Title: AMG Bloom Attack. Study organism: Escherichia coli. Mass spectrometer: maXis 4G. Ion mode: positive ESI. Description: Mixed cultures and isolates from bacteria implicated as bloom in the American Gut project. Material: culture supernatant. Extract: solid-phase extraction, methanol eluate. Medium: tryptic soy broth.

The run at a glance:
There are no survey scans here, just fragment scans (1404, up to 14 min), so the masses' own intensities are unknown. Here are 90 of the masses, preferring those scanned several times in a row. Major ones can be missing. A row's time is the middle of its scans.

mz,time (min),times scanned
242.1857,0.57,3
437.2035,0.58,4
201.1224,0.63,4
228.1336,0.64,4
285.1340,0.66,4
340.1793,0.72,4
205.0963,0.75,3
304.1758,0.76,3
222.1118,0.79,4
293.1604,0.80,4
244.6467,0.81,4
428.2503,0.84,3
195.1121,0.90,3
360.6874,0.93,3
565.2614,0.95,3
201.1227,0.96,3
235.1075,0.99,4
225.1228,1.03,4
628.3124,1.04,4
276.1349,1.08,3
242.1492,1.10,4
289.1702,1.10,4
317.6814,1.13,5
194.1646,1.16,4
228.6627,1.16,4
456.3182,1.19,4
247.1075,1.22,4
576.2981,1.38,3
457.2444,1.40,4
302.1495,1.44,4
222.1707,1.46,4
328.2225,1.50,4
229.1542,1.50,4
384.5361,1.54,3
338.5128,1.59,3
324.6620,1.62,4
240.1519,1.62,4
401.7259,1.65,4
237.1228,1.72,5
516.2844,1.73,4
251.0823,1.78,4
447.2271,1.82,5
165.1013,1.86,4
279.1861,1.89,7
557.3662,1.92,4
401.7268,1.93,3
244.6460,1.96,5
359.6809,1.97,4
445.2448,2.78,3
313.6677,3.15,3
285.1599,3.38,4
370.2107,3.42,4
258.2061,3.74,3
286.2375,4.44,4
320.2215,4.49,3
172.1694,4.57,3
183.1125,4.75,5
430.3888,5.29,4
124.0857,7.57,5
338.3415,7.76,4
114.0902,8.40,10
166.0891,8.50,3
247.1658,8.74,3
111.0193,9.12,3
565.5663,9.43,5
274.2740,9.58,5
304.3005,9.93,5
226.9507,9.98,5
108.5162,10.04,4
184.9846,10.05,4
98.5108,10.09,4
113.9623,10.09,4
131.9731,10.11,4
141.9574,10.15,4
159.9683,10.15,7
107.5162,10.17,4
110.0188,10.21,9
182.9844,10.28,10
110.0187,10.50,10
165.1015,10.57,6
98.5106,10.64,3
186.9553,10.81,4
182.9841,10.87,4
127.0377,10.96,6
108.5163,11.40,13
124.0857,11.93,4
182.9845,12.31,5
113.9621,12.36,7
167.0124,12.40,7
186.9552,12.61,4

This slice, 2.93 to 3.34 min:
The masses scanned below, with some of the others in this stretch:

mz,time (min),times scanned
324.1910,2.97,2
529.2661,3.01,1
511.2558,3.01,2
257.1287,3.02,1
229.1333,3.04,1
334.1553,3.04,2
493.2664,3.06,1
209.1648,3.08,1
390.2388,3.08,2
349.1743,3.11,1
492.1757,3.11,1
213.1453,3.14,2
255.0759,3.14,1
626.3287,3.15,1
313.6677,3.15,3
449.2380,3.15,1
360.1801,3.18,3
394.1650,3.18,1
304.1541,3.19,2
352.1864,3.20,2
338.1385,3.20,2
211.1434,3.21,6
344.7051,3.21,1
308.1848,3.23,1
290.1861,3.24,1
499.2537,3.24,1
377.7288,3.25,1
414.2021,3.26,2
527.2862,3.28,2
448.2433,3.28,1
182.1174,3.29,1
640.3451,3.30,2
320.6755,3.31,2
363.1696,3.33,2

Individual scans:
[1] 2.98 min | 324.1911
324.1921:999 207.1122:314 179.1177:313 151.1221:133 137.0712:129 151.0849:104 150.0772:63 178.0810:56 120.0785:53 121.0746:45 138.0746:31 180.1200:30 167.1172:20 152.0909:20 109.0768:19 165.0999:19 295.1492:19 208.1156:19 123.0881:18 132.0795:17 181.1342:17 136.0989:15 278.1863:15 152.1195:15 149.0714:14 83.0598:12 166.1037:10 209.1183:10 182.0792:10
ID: C16H26N3O4+; most likely C16H25N3O4 as [M+H]+. No structure assigned.
Peaks:
  109.0768: C6H9N2+
  121.0746: C7H9N2+
  132.0795: C9H10N+
  137.0712: C7H9N2O+
  149.0714: C8H9N2O+
  150.0772: C5H12NO4+
  151.0849: C8H11N2O+
  151.1221: C9H15N2+
  167.1172: C9H15N2O+
  178.0810: C5H12N3O4+
  179.1177: C10H15N2O+
  181.1342: C10H17N2O+
  207.1122: C11H15N2O2+
  278.1863: C15H24N3O2+ loss of CH2O2
  324.1921: C16H26N3O4+ (precursor)

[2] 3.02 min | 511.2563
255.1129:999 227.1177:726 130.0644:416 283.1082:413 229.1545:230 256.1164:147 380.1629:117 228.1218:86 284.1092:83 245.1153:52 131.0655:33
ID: C27H35N4O6+; most likely C27H34N4O6 as [M+H]+. No structure assigned.
Peaks:
  130.0644: C9H8N+
  227.1177: C14H15N2O+
  229.1545: C11H21N2O3+
  255.1129: C15H15N2O2+
  283.1082: C16H15N2O3+

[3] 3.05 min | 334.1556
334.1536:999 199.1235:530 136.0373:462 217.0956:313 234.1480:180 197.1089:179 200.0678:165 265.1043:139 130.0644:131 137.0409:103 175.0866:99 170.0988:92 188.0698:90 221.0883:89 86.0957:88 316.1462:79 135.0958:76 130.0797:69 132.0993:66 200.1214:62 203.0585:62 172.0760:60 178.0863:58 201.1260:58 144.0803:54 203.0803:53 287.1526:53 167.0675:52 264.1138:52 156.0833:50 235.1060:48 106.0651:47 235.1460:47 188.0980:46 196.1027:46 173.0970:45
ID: [M+H]+ of C20H19N3O2; best candidate, uncertain: Tilivalline, O=C1c2cccc(O)c2NC(c2c[nH]c3ccccc23)C2CCCN12.
Structure candidates for C20H19N3O2 [M+H]+, most likely first:
  Tilivalline, O=C1c2cccc(O)c2NC(c2c[nH]c3ccccc23)C2CCCN12 0.60
  something else 0.40
Peaks:
  86.0957: C5H12N+
  106.0651: C7H8N+
  130.0644: C9H8N+
  136.0373: C7H6NO2+
  144.0803: C10H10N+
  172.0760: C11H10NO+
  173.0970: C12H13O+
  175.0866: C10H11N2O+
  178.0863: C10H12NO2+
  188.0698: C11H10NO2+
  197.1089: C13H13N2+
  199.1235: C13H15N2+
  203.0803: C11H11N2O2+
  217.0956: C12H13N2O2+
  235.1460: C18H19+ loss of C2HN3O2
  264.1138: C16H14N3O+ loss of C4H6O
  316.1462: C20H18N3O+ loss of H2O
  334.1536: C20H20N3O2+ (precursor)

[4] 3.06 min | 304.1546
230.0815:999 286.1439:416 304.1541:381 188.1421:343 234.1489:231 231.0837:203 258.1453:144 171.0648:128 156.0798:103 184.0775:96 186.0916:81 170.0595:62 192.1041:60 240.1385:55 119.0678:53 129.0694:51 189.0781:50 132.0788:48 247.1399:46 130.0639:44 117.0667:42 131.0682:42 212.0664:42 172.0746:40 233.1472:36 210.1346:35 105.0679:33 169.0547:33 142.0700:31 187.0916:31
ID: C17H22NO4+; most likely C17H21NO4 as [M+H]+. No structure assigned. Class: Carboxylic acids and derivatives.
Peaks:
  129.0694: C10H9+
  130.0639: C9H8N+
  156.0798: C11H10N+
  170.0595: C11H8NO+
  171.0648: C8H11O4+
  186.0916: C12H12NO+
  188.1421: C13H18N+
  230.0815: C13H12NO3+ loss of C4H10O
  234.1489: C14H20NO2+ loss of C3H2O2
  240.1385: C16H18NO+ loss of CH2O2 + H2O
  286.1439: C17H20NO3+ loss of H2O
  304.1541: C17H22NO4+ (precursor)

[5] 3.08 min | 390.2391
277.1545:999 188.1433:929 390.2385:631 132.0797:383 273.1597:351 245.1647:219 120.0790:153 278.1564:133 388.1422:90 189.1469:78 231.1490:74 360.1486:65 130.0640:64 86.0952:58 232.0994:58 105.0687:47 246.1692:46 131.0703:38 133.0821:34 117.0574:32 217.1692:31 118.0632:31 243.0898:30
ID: Tentative composition C21H32N3O4+.
Peaks:
  86.0952: C5H12N+
  105.0687: C8H9+
  120.0790: C8H10N+
  130.0640: C9H8N+
  132.0797: C9H10N+
  188.1433: C13H18N+
  231.1490: C14H19N2O+
  245.1647: C15H21N2O+
  273.1597: C16H21N2O2+
  277.1545: C15H21N2O3+
  390.2385: C21H32N3O4+ (precursor)

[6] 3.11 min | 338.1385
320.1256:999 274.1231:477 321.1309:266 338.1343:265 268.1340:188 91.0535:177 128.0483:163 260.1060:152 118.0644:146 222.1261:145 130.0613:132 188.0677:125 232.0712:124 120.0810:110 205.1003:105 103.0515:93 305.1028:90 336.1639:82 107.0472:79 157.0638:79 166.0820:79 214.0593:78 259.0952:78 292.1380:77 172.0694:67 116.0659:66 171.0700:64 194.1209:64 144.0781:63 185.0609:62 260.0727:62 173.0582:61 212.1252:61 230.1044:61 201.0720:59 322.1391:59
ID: Tentative composition C20H20NO4+.
Peaks:
  91.0535: C7H7+
  107.0472: C7H7O+
  118.0644: C8H8N+
  120.0810: C8H10N+
  128.0483: C9H6N+
  157.0638: C11H9O+
  173.0582: C11H9O2+
  185.0609: C12H9O2+
  205.1003: C16H13+
  222.1261: C16H16N+
  259.0952: C15H15O4+ loss of C5H5N
  260.0727: C17H10NO2+
  260.1060: C18H14NO+ loss of C2H6O3
  268.1340: C17H18NO2+ loss of C3H2O2
  274.1231: C19H16NO+ loss of CH2O2 + H2O
  320.1256: C20H18NO3+ loss of H2O
  338.1343: C20H20NO4+ (precursor)

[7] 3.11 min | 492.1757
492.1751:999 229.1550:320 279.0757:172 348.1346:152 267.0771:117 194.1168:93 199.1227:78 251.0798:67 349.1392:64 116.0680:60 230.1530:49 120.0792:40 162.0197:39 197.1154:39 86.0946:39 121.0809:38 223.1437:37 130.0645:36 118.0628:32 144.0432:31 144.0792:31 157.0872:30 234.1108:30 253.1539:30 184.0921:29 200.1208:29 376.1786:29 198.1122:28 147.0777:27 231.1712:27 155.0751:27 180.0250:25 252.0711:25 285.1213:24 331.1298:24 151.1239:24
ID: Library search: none. No confident formula. Small ions: 151.1239 C9H15N2+, 86.0946 C5H12N+.

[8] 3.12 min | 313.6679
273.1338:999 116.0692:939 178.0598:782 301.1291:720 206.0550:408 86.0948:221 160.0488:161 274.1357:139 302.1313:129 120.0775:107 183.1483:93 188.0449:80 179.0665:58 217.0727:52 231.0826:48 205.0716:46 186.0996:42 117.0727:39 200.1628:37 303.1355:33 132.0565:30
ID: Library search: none. No confident formula. Small ions: 86.0948 C5H12N+. Often a marker: 86.0948 (leucine or isoleucine immonium); isomers are possible.

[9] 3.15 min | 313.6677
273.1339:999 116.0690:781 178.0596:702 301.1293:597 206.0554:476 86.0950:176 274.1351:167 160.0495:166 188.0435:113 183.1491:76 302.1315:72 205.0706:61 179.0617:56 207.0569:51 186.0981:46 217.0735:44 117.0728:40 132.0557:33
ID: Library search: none. No confident formula. Small ions: 86.0950 C5H12N+. Often a marker: 86.0950 (leucine or isoleucine immonium); isomers are possible.

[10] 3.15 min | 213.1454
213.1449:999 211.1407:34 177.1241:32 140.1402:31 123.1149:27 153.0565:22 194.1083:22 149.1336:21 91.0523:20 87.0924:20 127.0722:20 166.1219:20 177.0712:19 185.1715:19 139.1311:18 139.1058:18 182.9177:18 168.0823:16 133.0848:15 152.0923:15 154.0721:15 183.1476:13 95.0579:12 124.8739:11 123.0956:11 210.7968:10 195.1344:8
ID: Tentative composition C10H22NaO3+. Another ion of the same compound would help confirm this.

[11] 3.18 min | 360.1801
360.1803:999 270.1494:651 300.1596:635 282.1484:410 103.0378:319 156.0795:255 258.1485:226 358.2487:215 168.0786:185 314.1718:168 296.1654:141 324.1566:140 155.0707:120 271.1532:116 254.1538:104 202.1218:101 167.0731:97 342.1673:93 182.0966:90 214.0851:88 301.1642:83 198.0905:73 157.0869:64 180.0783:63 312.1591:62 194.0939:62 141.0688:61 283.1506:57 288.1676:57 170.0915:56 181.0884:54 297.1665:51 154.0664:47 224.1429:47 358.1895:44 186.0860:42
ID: C20H26NO5+; most likely C20H25NO5 as [M+H]+. No structure assigned.
Peaks:
  103.0378: C4H7O3+
  141.0688: C11H9+
  154.0664: C11H8N+
  155.0707: C8H11O3+
  156.0795: C11H10N+
  157.0869: C8H13O3+
  168.0786: C12H10N+
  182.0966: C13H12N+
  198.0905: C13H12NO+
  202.1218: C13H16NO+
  214.0851: C13H12NO2+
  224.1429: C16H18N+
  254.1538: C17H20NO+
  258.1485: C16H20NO2+
  270.1494: C17H20NO2+ loss of C3H6O3
  282.1484: C18H20NO2+ loss of C2H6O3
  296.1654: C19H22NO2+ loss of CH2O2 + H2O
  300.1596: C18H22NO3+ loss of C2H4O2
  312.1591: C19H22NO3+ loss of CH4O2
  314.1718: C19H24NO3+ loss of CH2O2
  324.1566: C20H22NO3+ loss of 2 H2O
  342.1673: C20H24NO4+ loss of H2O
  360.1803: C20H26NO5+ (precursor)

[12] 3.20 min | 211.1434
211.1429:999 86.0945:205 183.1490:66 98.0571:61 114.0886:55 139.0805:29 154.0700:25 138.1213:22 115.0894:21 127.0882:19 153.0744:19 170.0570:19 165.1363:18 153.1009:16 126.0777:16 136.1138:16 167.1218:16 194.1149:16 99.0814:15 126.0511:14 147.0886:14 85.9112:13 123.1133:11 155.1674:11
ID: Ion formula C11H19N2O2+; adduct and structure open.

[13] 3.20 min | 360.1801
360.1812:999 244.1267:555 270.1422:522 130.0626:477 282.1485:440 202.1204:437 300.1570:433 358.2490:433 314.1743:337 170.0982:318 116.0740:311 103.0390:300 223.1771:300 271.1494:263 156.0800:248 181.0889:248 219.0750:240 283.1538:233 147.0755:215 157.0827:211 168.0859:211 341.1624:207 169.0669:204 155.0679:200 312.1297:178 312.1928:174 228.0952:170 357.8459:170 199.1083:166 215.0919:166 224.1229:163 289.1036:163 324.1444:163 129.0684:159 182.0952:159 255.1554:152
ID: Tentative composition C20H26NO5+.

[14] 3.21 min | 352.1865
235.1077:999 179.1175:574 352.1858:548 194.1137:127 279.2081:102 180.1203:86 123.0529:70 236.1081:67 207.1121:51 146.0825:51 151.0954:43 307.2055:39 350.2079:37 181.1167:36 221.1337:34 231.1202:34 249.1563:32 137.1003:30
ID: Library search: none. Tentative formulas, best first: C17H26N3O5+ 0.14.

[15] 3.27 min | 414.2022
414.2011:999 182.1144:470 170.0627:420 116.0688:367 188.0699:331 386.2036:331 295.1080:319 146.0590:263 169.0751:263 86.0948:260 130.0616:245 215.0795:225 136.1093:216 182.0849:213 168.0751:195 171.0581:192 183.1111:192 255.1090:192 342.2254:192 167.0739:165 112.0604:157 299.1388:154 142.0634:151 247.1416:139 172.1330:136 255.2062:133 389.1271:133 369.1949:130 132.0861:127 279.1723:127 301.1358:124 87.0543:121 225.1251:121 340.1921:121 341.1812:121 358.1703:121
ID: Tentative composition C22H28N3O5+. This scan alone may not settle the call.
Peaks:
  86.0948: C5H12N+
  87.0543: C3H7N2O+
  116.0688: C5H10NO2+
  130.0616: C4H8N3O2+
  136.1093: C4H14N3O2+
  142.0634: C10H8N+
  146.0590: C9H8NO+
  168.0751: C7H10N3O2+
  169.0751: C11H9N2+
  172.1330: C9H18NO2+
  182.1144: C5H16N3O4+
  183.1111: C9H15N2O2+
  188.0699: C11H10NO2+
  215.0795: C12H11N2O2+
  247.1416: C14H19N2O2+
  295.1080: C17H15N2O3+
  299.1388: C17H19N2O3+
  301.1358: C20H17N2O+
  340.1921: C21H26NO3+ loss of CH2N2O2
  386.2036: C21H28N3O4+ loss of CO
  414.2011: C22H28N3O5+ (precursor)

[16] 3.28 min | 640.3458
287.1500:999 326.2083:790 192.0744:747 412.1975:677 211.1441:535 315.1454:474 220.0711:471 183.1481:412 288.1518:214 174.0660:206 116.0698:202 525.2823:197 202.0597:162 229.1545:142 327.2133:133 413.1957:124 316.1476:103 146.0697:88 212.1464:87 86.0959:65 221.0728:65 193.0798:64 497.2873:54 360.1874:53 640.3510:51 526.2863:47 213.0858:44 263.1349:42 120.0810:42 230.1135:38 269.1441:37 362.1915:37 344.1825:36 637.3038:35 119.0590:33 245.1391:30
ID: C32H46N7O7+; most likely C32H45N7O7 as [M+H]+. No structure assigned. Class: Carboxylic acids and derivatives.
Peaks:
  86.0959: C5H12N+
  116.0698: C5H10NO2+
  120.0810: C8H10N+
  146.0697: C8H8N3+
  174.0660: C9H8N3O+
  183.1481: C10H19N2O+
  202.0597: C10H8N3O2+
  211.1441: C11H19N2O2+
  220.0711: C10H10N3O3+
  229.1545: C11H21N2O3+
  263.1349: C9H19N4O5+
  412.1975: C21H26N5O4+
  640.3510: C32H46N7O7+ (precursor)

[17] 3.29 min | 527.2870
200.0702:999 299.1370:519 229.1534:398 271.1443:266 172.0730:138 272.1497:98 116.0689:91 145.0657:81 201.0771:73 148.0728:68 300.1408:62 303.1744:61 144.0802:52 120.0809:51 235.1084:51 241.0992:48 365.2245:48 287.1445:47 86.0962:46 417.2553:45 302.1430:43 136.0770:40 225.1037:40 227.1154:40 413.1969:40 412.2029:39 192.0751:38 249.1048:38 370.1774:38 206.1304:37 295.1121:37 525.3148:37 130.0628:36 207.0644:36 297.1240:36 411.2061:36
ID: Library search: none. No confident formula. Small ions: 120.0809 C8H10N+, 116.0689 C5H10NO2+.

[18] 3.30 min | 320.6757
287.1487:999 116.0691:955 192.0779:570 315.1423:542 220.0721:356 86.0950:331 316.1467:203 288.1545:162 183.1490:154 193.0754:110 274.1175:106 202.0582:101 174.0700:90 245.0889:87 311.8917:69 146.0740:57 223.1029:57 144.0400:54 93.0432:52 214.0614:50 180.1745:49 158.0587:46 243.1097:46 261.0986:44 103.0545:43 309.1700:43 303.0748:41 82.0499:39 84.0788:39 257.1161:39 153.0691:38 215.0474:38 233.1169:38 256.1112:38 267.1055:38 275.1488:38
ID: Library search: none. No confident formula. Small ions: 116.0691 C5H10NO2+, 86.0950 C5H12N+. Often a marker: 86.0950 (leucine or isoleucine immonium); isomers are possible.

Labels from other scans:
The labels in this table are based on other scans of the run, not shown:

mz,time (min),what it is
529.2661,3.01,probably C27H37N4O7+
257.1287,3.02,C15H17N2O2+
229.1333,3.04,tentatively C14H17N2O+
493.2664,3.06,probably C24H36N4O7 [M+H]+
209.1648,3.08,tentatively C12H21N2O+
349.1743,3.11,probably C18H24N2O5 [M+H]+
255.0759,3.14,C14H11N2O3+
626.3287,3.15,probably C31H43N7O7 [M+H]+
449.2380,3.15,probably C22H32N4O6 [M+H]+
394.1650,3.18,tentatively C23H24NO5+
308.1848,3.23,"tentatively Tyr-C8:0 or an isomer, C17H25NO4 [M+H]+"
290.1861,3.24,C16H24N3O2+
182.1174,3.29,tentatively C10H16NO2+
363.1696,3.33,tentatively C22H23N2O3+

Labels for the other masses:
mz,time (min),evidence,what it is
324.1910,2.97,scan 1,probably C16H25N3O4 [M+H]+
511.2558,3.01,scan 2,probably C27H34N4O6 [M+H]+
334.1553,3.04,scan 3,"tentatively Tilivalline, C20H19N3O2 [M+H]+"
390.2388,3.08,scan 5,tentatively C21H32N3O4+
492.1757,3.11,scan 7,unknown
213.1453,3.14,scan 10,tentatively C10H22NaO3+
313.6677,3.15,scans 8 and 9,unknown
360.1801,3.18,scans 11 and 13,probably C20H25NO5 [M+H]+
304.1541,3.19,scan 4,probably C17H21NO4 [M+H]+
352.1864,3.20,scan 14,unknown
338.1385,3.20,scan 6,tentatively C20H20NO4+
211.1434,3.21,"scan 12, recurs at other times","probably C11H19N2O2+ (perhaps background, or a peak's tail)"
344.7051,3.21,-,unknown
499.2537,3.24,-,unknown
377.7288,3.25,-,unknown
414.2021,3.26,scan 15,tentatively C22H28N3O5+
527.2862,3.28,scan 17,unknown
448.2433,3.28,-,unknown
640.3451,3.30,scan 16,probably C32H45N7O7 [M+H]+
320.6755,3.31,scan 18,unknown